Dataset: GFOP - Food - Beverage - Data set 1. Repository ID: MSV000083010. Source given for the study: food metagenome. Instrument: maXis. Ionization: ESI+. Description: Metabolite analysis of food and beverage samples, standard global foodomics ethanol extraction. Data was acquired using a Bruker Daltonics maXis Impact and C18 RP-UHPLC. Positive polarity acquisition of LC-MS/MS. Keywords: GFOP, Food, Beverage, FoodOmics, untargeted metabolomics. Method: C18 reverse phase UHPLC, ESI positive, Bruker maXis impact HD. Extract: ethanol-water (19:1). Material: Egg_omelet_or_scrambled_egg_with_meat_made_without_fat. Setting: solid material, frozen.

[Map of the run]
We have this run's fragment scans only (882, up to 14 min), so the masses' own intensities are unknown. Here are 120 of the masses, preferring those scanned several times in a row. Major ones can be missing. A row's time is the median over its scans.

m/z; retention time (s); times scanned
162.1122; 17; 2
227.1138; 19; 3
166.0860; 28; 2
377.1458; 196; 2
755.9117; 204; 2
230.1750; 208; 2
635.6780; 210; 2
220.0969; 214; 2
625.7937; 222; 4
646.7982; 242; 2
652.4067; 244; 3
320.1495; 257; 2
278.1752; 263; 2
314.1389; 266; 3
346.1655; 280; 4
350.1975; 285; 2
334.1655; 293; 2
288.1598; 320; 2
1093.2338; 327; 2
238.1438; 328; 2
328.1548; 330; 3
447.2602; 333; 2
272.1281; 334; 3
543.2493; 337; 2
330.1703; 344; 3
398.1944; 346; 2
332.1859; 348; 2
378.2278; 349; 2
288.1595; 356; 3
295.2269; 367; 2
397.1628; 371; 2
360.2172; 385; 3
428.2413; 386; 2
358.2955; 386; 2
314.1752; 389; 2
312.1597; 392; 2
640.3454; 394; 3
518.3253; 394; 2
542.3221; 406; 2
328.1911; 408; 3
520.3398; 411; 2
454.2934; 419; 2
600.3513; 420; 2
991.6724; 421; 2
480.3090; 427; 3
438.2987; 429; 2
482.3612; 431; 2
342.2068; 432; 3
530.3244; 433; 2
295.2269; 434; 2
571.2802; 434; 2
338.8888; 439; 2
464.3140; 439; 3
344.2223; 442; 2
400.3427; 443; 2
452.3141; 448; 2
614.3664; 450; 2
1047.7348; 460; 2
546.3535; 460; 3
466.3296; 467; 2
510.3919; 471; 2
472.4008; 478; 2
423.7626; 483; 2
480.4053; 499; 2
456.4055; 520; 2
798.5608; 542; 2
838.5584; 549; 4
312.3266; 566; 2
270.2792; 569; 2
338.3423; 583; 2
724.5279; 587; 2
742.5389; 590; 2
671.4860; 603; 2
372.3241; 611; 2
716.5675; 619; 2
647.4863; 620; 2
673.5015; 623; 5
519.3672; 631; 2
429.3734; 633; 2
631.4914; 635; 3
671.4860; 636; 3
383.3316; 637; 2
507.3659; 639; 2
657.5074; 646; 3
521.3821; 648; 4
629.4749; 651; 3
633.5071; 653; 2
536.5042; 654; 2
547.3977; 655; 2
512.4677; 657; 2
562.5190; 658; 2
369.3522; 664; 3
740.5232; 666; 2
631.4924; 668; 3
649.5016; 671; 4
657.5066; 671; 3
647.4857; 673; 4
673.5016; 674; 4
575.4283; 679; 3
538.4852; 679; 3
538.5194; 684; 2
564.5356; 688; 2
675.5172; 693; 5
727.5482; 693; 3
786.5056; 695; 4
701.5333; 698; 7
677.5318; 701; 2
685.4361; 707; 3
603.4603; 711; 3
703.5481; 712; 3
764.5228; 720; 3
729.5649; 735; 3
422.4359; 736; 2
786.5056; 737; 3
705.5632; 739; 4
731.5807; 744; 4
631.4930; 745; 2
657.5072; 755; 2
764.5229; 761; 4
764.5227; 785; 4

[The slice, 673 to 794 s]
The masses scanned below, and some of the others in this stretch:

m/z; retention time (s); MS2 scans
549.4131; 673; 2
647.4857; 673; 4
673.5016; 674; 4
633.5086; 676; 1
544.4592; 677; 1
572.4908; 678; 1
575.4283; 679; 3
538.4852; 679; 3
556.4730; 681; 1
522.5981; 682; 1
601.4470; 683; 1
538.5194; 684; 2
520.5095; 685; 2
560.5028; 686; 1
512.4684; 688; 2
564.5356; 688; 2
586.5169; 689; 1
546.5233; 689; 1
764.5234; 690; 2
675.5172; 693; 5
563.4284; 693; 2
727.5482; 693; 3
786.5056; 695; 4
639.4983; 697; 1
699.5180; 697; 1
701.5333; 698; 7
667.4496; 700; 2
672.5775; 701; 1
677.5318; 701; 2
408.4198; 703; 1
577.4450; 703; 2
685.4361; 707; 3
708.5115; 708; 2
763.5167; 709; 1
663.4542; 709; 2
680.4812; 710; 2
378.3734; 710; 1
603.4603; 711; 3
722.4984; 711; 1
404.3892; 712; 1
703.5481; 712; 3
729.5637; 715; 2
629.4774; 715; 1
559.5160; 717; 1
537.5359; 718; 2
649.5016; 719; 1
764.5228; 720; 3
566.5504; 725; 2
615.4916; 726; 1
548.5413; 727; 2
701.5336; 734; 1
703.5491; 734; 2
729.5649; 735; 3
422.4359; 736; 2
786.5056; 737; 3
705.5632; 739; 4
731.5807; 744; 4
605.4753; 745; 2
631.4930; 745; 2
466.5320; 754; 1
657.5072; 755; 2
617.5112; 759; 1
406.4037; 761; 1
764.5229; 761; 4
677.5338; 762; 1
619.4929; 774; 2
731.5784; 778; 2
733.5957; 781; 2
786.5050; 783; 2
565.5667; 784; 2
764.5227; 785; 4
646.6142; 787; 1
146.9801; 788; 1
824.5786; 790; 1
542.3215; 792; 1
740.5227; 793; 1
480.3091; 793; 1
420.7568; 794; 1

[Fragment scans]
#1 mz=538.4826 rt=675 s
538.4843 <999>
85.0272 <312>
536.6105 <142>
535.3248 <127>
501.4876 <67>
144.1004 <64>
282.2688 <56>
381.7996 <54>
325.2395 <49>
Tentative composition C33H64NO4+.

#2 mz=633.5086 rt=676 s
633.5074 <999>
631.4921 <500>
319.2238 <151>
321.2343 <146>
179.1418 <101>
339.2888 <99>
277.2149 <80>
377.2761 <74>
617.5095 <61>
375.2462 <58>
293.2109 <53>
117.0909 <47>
Tentative composition C39H69O6+. The call may need more than this one scan.

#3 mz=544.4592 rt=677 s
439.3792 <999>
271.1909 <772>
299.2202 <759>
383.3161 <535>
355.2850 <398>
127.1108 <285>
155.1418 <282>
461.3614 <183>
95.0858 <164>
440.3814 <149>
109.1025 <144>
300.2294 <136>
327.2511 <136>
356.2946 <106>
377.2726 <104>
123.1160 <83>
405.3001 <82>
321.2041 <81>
The ion is C31H62NO6+. Class: Glycerolipids.
Fragment ions: 95.0858 C7H11+ | 123.1160 C9H15+ | 127.1108 C8H15O+ | 155.1418 C10H19O+ | 271.1909 C15H27O4+ | 299.2202 C17H31O4+ | 327.2511 C19H35O4+ | 355.2850 C21H39O4+ | 383.3161 C23H43O4+ | 439.3792 C30H49NO+•

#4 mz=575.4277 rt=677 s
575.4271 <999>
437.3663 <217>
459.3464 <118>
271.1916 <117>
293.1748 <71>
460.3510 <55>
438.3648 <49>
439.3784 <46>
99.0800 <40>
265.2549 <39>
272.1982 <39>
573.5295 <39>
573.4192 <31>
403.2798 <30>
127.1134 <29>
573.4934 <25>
The ion is C33H60NaO6+. This scan alone may not settle the call.

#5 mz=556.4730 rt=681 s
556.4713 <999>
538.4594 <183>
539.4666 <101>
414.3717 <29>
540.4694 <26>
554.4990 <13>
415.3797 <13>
The ion is C36H62NO3+.
Fragment ions: 414.3717 C28H48NO+ | 538.4594 C36H60NO2+ | 539.4666 C36H61NO2+• | 556.4713 C36H62NO3+ precursor

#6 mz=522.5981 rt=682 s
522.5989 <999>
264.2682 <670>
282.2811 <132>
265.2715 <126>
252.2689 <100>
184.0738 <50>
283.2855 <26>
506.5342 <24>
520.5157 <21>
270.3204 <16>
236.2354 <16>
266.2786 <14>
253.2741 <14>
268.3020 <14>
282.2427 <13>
Tentative composition C36H76N+. This scan alone may not settle the call.

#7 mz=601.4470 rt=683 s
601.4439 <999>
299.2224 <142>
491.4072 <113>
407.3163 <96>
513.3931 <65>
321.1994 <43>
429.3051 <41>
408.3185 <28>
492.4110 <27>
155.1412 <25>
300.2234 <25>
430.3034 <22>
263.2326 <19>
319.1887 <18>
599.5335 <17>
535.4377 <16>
The ion is C35H62NaO6+.

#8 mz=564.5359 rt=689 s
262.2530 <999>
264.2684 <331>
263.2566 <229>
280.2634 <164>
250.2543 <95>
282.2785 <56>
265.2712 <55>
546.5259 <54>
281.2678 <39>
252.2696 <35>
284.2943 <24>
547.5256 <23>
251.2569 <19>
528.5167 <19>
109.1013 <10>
Lipid: Cer 36:2;O2 (C36H69NO3, [M+H]+).
Fragment ions: 262.2530 C18H32N+ | 264.2684 C18H34N+ | 280.2634 C18H34NO+ | 282.2785 C18H36NO+

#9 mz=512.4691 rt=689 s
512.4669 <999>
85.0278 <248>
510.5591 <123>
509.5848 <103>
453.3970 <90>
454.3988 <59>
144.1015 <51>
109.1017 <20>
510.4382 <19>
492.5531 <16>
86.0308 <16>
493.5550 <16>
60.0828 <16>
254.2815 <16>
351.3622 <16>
The ion is C31H62NO4+.

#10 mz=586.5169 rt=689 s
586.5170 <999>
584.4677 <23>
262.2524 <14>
Elutes with scan 8, and together they fit one molecule, C36H69NO3, as [M+H]+ there and [M+Na]+ here. From this scan alone: Tentative composition C38H68NO3+. This scan alone may not settle the call.

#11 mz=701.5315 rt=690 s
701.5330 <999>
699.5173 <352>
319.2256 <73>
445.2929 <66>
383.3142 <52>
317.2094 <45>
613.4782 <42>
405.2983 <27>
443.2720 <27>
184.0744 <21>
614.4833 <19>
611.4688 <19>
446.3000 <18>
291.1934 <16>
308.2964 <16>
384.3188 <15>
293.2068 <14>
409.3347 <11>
Tentative composition C41H74NaO7+. This scan alone may not settle the call.

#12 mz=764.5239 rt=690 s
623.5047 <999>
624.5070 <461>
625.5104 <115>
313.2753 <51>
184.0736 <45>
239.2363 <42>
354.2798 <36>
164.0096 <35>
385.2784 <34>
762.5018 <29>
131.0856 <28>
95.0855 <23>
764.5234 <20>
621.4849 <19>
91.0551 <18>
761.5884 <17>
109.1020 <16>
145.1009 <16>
Level 3: PE 38:6 | C43H74NO8P | [M+H]+.
Fragment ions: 239.2363 C16H31O+ | 623.5047 C41H67O4+ | 764.5234 C43H75NO8P+ precursor

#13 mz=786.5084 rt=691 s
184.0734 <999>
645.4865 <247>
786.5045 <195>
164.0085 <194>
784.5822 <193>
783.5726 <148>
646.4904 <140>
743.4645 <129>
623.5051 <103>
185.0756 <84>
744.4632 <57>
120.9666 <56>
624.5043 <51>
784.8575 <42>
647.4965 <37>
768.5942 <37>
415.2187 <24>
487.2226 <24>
Comes out with scan 12, and the two masses fit one molecule, C43H74NO8P, as [M+H]+ there and [M+Na]+ here. That would make the ion C43H74NNaO8P+.
Fragment ions: 164.0085 C2H8NNaO4P+ | 646.4904 C37H70NNaO4P+ | 786.5045 C43H74NNaO8P+ precursor

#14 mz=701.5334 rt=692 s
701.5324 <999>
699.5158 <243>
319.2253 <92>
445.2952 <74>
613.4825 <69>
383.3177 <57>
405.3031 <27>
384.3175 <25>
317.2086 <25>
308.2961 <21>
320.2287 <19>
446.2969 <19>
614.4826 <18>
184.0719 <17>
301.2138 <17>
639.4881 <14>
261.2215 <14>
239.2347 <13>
Tentative composition C41H74NaO7+. This scan alone may not settle the call.

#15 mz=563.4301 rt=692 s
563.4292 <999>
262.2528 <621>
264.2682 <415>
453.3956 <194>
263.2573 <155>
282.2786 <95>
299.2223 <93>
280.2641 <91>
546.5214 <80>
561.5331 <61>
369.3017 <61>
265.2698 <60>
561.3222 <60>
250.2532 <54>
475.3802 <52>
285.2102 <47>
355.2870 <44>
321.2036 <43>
The ion is C32H60NaO6+. This scan alone may not settle the call.

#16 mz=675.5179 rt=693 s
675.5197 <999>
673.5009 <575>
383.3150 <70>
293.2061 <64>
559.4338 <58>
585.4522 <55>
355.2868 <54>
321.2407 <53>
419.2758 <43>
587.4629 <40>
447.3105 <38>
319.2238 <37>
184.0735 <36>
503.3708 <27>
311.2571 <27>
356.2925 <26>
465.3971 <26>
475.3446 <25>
Tentative composition C39H72NaO7+. This scan alone may not settle the call.

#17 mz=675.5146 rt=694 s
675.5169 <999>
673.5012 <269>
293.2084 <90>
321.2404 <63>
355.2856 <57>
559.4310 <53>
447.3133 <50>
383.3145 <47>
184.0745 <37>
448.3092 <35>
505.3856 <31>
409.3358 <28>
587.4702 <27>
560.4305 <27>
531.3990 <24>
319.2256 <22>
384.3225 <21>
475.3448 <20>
Tentative composition C39H72NaO7+. This scan alone may not settle the call.

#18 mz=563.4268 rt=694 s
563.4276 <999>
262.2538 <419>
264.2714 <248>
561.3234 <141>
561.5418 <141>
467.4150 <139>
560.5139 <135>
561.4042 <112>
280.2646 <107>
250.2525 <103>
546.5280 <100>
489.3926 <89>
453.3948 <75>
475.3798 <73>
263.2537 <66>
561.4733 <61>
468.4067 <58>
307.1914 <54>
Tentative composition C32H60NaO6+. This scan alone may not settle the call. Some main peaks are unassigned, so the spectrum may be mixed.

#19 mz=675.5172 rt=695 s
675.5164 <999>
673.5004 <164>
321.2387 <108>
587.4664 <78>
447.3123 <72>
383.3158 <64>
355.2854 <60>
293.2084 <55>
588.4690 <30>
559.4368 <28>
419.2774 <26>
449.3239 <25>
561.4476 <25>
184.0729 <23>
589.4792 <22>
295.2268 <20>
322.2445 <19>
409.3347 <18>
The ion is C39H72NaO7+.
Fragment ions: 293.2084 C16H30NaO3+ | 295.2268 C18H31O3+ | 321.2387 C18H34NaO3+ | 383.3158 C23H43O4+ | 419.2774 C23H40NaO5+ | 561.4476 C33H62NaO5+ | 587.4664 C37H63O5+ | 675.5164 C39H72NaO7+ precursor

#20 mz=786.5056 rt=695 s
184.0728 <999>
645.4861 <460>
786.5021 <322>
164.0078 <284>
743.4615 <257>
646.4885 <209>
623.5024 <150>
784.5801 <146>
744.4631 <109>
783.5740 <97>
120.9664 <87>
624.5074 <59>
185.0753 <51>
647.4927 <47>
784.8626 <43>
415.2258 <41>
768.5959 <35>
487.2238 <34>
Comes out with scan 12, and together they fit one molecule, C43H74NO8P, as [M+H]+ there and [M+Na]+ here. The ion is then C43H74NNaO8P+.
Fragment ions: 164.0078 C2H8NNaO4P+ | 415.2258 C28H31O3+ | 623.5024 C41H67O4+ | 743.4615 C41H69NaO8P+ | 786.5021 C43H74NNaO8P+ precursor

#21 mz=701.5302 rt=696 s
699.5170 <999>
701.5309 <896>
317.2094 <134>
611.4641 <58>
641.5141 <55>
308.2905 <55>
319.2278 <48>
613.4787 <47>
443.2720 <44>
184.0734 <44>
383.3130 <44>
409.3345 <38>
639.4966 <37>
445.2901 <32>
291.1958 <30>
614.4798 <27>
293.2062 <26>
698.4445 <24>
Tentative composition C41H74NaO7+. This scan alone may not settle the call.

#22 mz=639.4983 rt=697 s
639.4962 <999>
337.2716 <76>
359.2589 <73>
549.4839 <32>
The ion is C41H67O5+.

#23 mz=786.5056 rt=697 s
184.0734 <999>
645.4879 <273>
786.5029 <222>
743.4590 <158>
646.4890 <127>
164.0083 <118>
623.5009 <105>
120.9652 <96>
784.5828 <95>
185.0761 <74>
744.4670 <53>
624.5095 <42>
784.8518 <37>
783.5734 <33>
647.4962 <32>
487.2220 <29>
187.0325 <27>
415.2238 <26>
Comes out with scan 12, and together they fit one molecule, C43H74NO8P, as [M+H]+ there and [M+Na]+ here. So this ion is probably C43H74NNaO8P+.
Fragment ions: 164.0083 C2H8NNaO4P+ | 645.4879 C39H68NO4P+• | 743.4590 C41H69NaO8P+ | 786.5029 C43H74NNaO8P+ precursor

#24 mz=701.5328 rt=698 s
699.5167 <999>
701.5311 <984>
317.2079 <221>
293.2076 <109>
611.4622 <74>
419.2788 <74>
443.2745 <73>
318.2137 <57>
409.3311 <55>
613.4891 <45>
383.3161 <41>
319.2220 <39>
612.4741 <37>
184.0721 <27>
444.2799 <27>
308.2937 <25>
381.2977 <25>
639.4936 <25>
Tentative composition C41H74NaO7+. This scan alone may not settle the call.

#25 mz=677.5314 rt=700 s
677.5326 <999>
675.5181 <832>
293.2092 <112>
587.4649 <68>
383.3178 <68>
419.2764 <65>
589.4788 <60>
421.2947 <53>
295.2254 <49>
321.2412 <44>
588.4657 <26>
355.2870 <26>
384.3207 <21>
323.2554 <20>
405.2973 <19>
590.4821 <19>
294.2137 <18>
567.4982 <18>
Tentative composition C39H74NaO7+.

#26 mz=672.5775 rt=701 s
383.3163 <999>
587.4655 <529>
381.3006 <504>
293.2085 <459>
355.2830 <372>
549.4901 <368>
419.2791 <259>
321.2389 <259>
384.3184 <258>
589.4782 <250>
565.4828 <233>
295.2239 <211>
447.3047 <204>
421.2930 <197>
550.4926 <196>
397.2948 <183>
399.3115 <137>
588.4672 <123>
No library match. No confident formula.

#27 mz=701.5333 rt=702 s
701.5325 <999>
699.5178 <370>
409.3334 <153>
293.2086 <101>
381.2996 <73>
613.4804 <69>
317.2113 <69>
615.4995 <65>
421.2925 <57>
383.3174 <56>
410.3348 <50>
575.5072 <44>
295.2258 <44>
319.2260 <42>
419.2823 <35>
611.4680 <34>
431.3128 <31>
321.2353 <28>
Tentative composition C41H74NaO7+.

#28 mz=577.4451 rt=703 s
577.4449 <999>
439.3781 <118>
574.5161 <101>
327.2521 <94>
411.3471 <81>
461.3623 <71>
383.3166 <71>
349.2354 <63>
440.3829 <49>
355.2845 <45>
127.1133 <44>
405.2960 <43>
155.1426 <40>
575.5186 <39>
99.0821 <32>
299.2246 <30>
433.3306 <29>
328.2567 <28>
Tentative composition C33H62NaO6+.

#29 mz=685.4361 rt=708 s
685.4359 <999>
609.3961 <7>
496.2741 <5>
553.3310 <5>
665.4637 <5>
Tentative composition C42H63NaO4P+. Another ion of the same compound would help confirm this.

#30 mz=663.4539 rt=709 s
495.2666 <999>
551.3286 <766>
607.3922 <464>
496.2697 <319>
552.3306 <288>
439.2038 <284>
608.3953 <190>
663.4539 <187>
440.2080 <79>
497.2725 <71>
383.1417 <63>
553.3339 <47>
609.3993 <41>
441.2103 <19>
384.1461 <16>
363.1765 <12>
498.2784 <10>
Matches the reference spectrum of Tris(2,4-di-tert-butylphenyl)phosphate. Formula C42H63O4P, ion [M+H]+, structure CC(C)(C)c1ccc(OP(=O)(Oc2ccc(C(C)(C)C)cc2C(C)(C)C)Oc2ccc(C(C)(C)C)cc2C(C)(C)C)c(C(C)(C)C)c1.
Fragment ions: 439.2038 C26H32O4P+ | 495.2666 C30H40O4P+ | 551.3286 C34H48O4P+ | 607.3922 C38H56O4P+ | 663.4539 C42H64O4P+ precursor

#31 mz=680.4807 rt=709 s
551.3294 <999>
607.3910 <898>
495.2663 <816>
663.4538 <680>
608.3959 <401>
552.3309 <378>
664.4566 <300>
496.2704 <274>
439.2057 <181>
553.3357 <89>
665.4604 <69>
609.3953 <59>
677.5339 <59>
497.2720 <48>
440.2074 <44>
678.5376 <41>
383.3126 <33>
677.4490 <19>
Appears at about the same time as scan 30, and together they fit one molecule, C42H63O4P, as [M+H]+ there and [M+NH4]+ here. [M+NH4]+ of C42H63O4P, probably Tris(2,4-di-tert-butylphenyl)phosphate, CC(C)(C)c1ccc(OP(=O)(Oc2ccc(C(C)(C)C)cc2C(C)(C)C)Oc2ccc(C(C)(C)C)cc2C(C)(C)C)c(C(C)(C)C)c1. Class: Organic phosphoric acids and derivatives.
Fragment ions: 495.2663 C30H40O4P+ | 551.3294 C34H48O4P+ | 607.3910 C38H56O4P+ | 663.4538 C42H64O4P+
Structure candidates for C42H63O4P [M+NH4]+, most likely first: 0.80 Tris(2,4-di-tert-butylphenyl)phosphate, CC(C)(C)c1ccc(OP(=O)(Oc2ccc(C(C)(C)C)cc2C(C)(C)C)Oc2ccc(C(C)(C)C)cc2C(C)(C)C)c(C(C)(C)C)c1 | 0.20 something else

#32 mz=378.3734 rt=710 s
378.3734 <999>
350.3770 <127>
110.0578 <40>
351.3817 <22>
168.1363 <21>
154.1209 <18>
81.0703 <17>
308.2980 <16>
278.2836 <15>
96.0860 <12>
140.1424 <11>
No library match. No confident formula. Mass differences fit CO to 350.3770. Fragments with one fitting formula: 81.0703 C6H9+.

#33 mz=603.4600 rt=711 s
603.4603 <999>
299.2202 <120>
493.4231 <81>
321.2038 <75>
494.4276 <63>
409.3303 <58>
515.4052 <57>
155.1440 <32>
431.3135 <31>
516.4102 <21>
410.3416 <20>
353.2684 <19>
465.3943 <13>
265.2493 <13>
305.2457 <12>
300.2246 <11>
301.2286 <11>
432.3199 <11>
Tentative composition C35H64NaO6+.
Fragment ions: 265.2493 C16H34NaO+ | 299.2202 C17H31O4+ | 321.2038 C17H30NaO4+ | 353.2684 C21H37O4+ | 409.3303 C25H45O4+ | 431.3135 C25H44NaO4+ | 465.3943 C29H53O4+ | 515.4052 C31H56NaO4+ | 603.4603 C35H64NaO6+ precursor

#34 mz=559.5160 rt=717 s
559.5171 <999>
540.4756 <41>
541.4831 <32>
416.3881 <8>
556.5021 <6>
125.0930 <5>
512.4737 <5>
The ion is C34H68N2NaO2+. Another ion of the same compound would help confirm this.

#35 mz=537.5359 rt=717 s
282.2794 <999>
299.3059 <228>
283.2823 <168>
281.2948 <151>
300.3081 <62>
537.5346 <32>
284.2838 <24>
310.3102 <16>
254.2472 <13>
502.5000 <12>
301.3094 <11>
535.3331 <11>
Tentatively N-[2-(hexadecanoylamino)ethyl]hexadecanamide, CCCCCCCCCCCCCCCC(=O)NCCNC(=O)CCCCCCCCCCCCCCC or a related isomer (C34H68N2O2, [M+H]+). Class: Fatty Acyls.
Fragment ions: 281.2948 C18H37N2+ | 282.2794 C18H36NO+ | 299.3059 C18H39N2O+ | 537.5346 C34H69N2O2+ precursor

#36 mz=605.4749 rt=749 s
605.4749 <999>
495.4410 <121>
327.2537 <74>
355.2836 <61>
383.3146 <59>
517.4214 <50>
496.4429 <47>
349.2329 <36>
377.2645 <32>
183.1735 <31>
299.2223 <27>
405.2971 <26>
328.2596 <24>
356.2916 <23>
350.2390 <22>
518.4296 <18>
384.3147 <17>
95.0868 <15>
Tentative composition C35H66NaO6+.
Fragment ions: 183.1735 C12H23O+ | 349.2329 C19H34NaO4+ | 355.2836 C21H39O4+ | 377.2645 C21H38NaO4+ | 383.3146 C23H43O4+ | 405.2971 C23H42NaO4+ | 495.4410 C31H59O4+ | 517.4214 C31H58NaO4+ | 605.4749 C35H66NaO6+ precursor

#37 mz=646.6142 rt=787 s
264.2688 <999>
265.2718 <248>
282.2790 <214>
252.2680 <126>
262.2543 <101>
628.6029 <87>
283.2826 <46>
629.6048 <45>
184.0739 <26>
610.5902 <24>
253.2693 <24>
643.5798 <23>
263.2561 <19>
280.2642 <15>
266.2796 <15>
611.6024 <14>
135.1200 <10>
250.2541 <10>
Level 3: Cer 18:1;O2/24:2 | C42H79NO3 | [M+H]+.
Fragment ions: 252.2680 C17H34N+ | 264.2688 C18H34N+ | 282.2790 C18H36NO+ | 628.6029 C42H78NO2+

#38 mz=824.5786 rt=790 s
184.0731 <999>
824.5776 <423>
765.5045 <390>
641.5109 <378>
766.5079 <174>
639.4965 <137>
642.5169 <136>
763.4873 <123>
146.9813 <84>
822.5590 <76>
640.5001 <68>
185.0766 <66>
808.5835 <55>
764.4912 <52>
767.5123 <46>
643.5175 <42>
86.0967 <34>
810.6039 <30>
Level 4: C44H84NO9P | [M+Na]+.
Fragment ions: 146.9813 C2H5NaO4P+ | 765.5045 C41H75NaO9P+ | 824.5776 C44H84NNaO9P+ precursor

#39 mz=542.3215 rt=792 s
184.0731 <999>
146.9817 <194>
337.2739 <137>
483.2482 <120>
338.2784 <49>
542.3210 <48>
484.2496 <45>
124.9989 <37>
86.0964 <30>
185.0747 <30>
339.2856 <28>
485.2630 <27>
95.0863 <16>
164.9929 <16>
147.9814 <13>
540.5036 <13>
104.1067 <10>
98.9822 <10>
Tentative composition C26H50NNaO7P+. Class: Glycerophospholipids.
Fragment ions: 146.9817 C2H5NaO4P+ | 337.2739 C21H37O3+ | 483.2482 C23H41NaO7P+ | 542.3210 C26H50NNaO7P+ precursor

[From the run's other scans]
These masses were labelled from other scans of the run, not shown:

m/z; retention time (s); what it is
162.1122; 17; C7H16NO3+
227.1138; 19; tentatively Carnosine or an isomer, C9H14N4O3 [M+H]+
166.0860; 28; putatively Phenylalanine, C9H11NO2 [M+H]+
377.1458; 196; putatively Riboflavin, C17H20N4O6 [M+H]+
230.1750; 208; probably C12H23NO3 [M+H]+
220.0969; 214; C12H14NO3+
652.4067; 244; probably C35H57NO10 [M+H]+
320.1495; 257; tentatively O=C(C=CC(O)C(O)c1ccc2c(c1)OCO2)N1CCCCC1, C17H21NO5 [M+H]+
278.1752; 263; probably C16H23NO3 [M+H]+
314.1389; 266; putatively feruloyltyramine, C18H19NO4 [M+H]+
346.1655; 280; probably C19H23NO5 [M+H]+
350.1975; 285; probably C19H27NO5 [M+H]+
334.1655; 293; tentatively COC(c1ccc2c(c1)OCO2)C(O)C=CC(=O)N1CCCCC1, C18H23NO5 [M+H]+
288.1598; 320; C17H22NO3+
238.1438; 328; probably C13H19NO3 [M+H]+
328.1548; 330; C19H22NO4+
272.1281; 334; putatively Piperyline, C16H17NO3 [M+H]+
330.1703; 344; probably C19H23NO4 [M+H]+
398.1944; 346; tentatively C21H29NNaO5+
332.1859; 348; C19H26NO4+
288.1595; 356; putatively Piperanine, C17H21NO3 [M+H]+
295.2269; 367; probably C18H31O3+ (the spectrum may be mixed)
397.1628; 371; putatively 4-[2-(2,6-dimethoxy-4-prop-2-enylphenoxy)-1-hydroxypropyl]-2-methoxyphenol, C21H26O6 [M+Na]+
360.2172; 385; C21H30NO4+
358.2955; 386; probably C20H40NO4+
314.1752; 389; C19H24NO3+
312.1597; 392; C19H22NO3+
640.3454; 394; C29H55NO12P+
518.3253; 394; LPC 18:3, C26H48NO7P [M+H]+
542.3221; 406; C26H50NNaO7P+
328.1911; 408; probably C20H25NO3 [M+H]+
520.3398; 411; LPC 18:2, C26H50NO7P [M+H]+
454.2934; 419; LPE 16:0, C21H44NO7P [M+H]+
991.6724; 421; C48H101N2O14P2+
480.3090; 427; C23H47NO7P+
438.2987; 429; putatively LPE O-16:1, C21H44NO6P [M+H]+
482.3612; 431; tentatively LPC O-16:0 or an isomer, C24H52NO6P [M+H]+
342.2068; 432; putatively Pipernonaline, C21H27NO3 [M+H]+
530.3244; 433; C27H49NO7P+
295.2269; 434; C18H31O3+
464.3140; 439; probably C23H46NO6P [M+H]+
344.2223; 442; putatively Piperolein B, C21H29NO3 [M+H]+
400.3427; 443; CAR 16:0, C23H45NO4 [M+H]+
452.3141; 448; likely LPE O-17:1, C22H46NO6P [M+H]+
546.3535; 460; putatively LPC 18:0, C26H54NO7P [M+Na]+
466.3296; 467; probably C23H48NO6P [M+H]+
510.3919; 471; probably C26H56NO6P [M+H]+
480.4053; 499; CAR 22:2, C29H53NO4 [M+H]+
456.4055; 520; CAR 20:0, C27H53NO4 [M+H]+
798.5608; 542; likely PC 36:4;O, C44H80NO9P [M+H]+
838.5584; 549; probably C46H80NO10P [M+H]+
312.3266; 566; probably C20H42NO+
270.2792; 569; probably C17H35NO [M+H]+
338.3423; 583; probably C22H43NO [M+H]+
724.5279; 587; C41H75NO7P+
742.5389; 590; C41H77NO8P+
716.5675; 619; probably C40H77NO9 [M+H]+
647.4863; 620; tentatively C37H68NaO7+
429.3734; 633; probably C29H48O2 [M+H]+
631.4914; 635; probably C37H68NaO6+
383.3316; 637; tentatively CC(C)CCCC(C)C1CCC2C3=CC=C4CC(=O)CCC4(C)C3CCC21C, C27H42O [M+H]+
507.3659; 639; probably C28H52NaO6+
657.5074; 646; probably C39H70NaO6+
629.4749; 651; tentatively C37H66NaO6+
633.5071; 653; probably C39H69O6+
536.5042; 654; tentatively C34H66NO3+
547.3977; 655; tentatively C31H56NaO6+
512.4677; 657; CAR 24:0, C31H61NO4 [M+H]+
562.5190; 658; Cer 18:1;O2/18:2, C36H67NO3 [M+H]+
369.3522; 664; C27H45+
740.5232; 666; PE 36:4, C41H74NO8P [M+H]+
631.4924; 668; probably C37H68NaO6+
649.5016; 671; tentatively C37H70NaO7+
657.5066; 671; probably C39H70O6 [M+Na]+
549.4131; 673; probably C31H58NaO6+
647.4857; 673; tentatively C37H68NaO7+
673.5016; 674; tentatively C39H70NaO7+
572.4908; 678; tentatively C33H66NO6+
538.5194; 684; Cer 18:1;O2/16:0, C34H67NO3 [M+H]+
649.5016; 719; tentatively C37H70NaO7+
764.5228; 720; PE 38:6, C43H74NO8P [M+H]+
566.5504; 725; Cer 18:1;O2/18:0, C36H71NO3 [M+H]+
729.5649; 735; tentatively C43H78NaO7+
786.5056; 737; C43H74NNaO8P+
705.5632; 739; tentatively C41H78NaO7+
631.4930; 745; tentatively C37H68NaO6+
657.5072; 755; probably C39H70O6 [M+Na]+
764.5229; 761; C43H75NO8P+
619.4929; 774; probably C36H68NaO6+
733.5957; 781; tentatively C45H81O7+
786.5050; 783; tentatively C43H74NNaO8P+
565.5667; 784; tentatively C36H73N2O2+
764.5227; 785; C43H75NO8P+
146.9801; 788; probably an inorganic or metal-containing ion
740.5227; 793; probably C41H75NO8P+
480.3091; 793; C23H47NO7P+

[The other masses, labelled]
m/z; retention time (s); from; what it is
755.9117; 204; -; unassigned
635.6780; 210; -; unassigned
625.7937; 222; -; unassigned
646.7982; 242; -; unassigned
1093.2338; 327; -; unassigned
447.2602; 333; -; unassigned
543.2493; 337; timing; probably [2M+H]+ of the molecule that gives 272.1281 (putatively Piperyline)
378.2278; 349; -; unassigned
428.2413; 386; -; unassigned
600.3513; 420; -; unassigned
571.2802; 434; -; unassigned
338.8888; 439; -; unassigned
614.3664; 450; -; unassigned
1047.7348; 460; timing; probably [2M+H]+ of the molecule that gives 546.3535 (putatively LPC 18:0)
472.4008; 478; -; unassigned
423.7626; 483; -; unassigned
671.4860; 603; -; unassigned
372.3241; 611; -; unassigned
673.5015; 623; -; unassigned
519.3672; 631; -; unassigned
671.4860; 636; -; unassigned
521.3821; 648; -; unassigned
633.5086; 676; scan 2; tentatively C39H69O6+
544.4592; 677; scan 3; C31H62NO6+
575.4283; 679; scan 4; probably C33H60NaO6+
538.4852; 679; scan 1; tentatively C33H64NO4+
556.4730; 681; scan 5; C36H62NO3+
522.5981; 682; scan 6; tentatively C36H76N+
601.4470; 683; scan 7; probably C35H62NaO6+
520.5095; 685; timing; probably [M+H-H2O]+ of the molecule that gives 538.5194 (Cer 18:1;O2/16:0)
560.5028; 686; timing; probably [M+Na]+ of the molecule that gives 538.5194 (Cer 18:1;O2/16:0)
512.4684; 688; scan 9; probably C31H62NO4+
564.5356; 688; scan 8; Cer 36:2;O2, C36H69NO3 [M+H]+
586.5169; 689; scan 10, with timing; tentatively C38H68NO3+, though it may just be [M+Na]+ of the molecule that gives 564.5356 (Cer 36:2;O2)
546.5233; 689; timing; probably [M+H-H2O]+ of the molecule that gives 564.5356 (Cer 36:2;O2)
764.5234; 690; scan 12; PE 38:6, C43H74NO8P [M+H]+
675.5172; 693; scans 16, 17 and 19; tentatively C39H72NaO7+
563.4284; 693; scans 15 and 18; probably C32H60NaO6+
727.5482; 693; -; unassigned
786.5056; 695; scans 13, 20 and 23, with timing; probably [M+Na]+ of the molecule that gives 764.5234 (PE 38:6)
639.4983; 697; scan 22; probably C41H67O5+
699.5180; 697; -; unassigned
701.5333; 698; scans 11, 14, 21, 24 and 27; tentatively C41H74NaO7+
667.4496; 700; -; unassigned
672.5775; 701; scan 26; unassigned
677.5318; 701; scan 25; tentatively C39H74NaO7+
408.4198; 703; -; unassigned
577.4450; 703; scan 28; tentatively C33H62NaO6+
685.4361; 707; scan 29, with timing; probably [M+Na]+ of the molecule that gives 663.4542 (putatively Tris(2,4-di-tert-butylphenyl)phosphate), usually a lab contaminant
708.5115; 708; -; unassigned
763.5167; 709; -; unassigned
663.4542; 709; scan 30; putatively Tris(2,4-di-tert-butylphenyl)phosphate, C42H63O4P [M+H]+, usually a lab contaminant
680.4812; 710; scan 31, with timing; probably [M+NH4]+ of the molecule that gives 663.4542 (putatively Tris(2,4-di-tert-butylphenyl)phosphate), usually a lab contaminant
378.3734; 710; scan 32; unassigned
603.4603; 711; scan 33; tentatively C35H64NaO6+
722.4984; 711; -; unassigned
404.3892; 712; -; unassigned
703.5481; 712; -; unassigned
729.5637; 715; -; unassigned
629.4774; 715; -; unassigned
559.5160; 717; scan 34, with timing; probably [M+Na]+ of the molecule that gives 537.5359 (tentatively N-[2-(hexadecanoylamino)ethyl]hexadecanamide or an isomer), usually a lab contaminant
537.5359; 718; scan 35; tentatively N-[2-(hexadecanoylamino)ethyl]hexadecanamide or an isomer, C34H68N2O2 [M+H]+, usually a lab contaminant
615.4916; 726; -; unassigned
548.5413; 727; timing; probably [M+H-H2O]+ of the molecule that gives 566.5504 (Cer 18:1;O2/18:0)
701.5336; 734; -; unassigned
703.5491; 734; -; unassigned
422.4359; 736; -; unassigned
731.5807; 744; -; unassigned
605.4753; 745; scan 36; tentatively C35H66NaO6+
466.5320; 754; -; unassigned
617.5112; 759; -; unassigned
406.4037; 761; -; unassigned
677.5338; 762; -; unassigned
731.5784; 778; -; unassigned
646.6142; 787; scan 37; Cer 18:1;O2/24:2, C42H79NO3 [M+H]+
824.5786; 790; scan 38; probably C44H84NO9P [M+Na]+
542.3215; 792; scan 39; tentatively C26H50NNaO7P+
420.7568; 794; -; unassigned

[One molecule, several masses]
- At 334 s, 2 masses probably come from one molecule, putatively Piperyline (C16H17NO3): 272.1281 [M+H]+ and 543.2493 [2M+H]+.
- At 460 s, 2 masses probably come from one molecule, putatively LPC 18:0 (C26H54NO7P): 546.3535 [M+Na]+ and 1047.7348 [2M+H]+.
- At 684 s, 3 masses probably come from one molecule, Cer 18:1;O2/16:0 (C34H67NO3): 538.5194 [M+H]+, 560.5028 [M+Na]+ and 520.5095 [M+H-H2O]+.
- At 688 s, 2 masses probably come from one molecule, Cer 36:2;O2 (C36H69NO3): 564.5356 [M+H]+ and 546.5233 [M+H-H2O]+.
- At 690 s, 2 masses probably come from one molecule, PE 38:6 (C43H74NO8P): 764.5234 [M+H]+ and 786.5056 [M+Na]+.
- At 709 s, 3 masses probably come from one molecule, putatively Tris(2,4-di-tert-butylphenyl)phosphate (C42H63O4P), usually a lab contaminant: 663.4542 [M+H]+, 685.4361 [M+Na]+ and 680.4812 [M+NH4]+.
- At 718 s, 2 masses probably come from one molecule, tentatively N-[2-(hexadecanoylamino)ethyl]hexadecanamide or an isomer (C34H68N2O2), usually a lab contaminant: 537.5359 [M+H]+ and 559.5160 [M+Na]+.
- At 725 s, 2 masses probably come from one molecule, Cer 18:1;O2/18:0 (C36H71NO3): 566.5504 [M+H]+ and 548.5413 [M+H-H2O]+.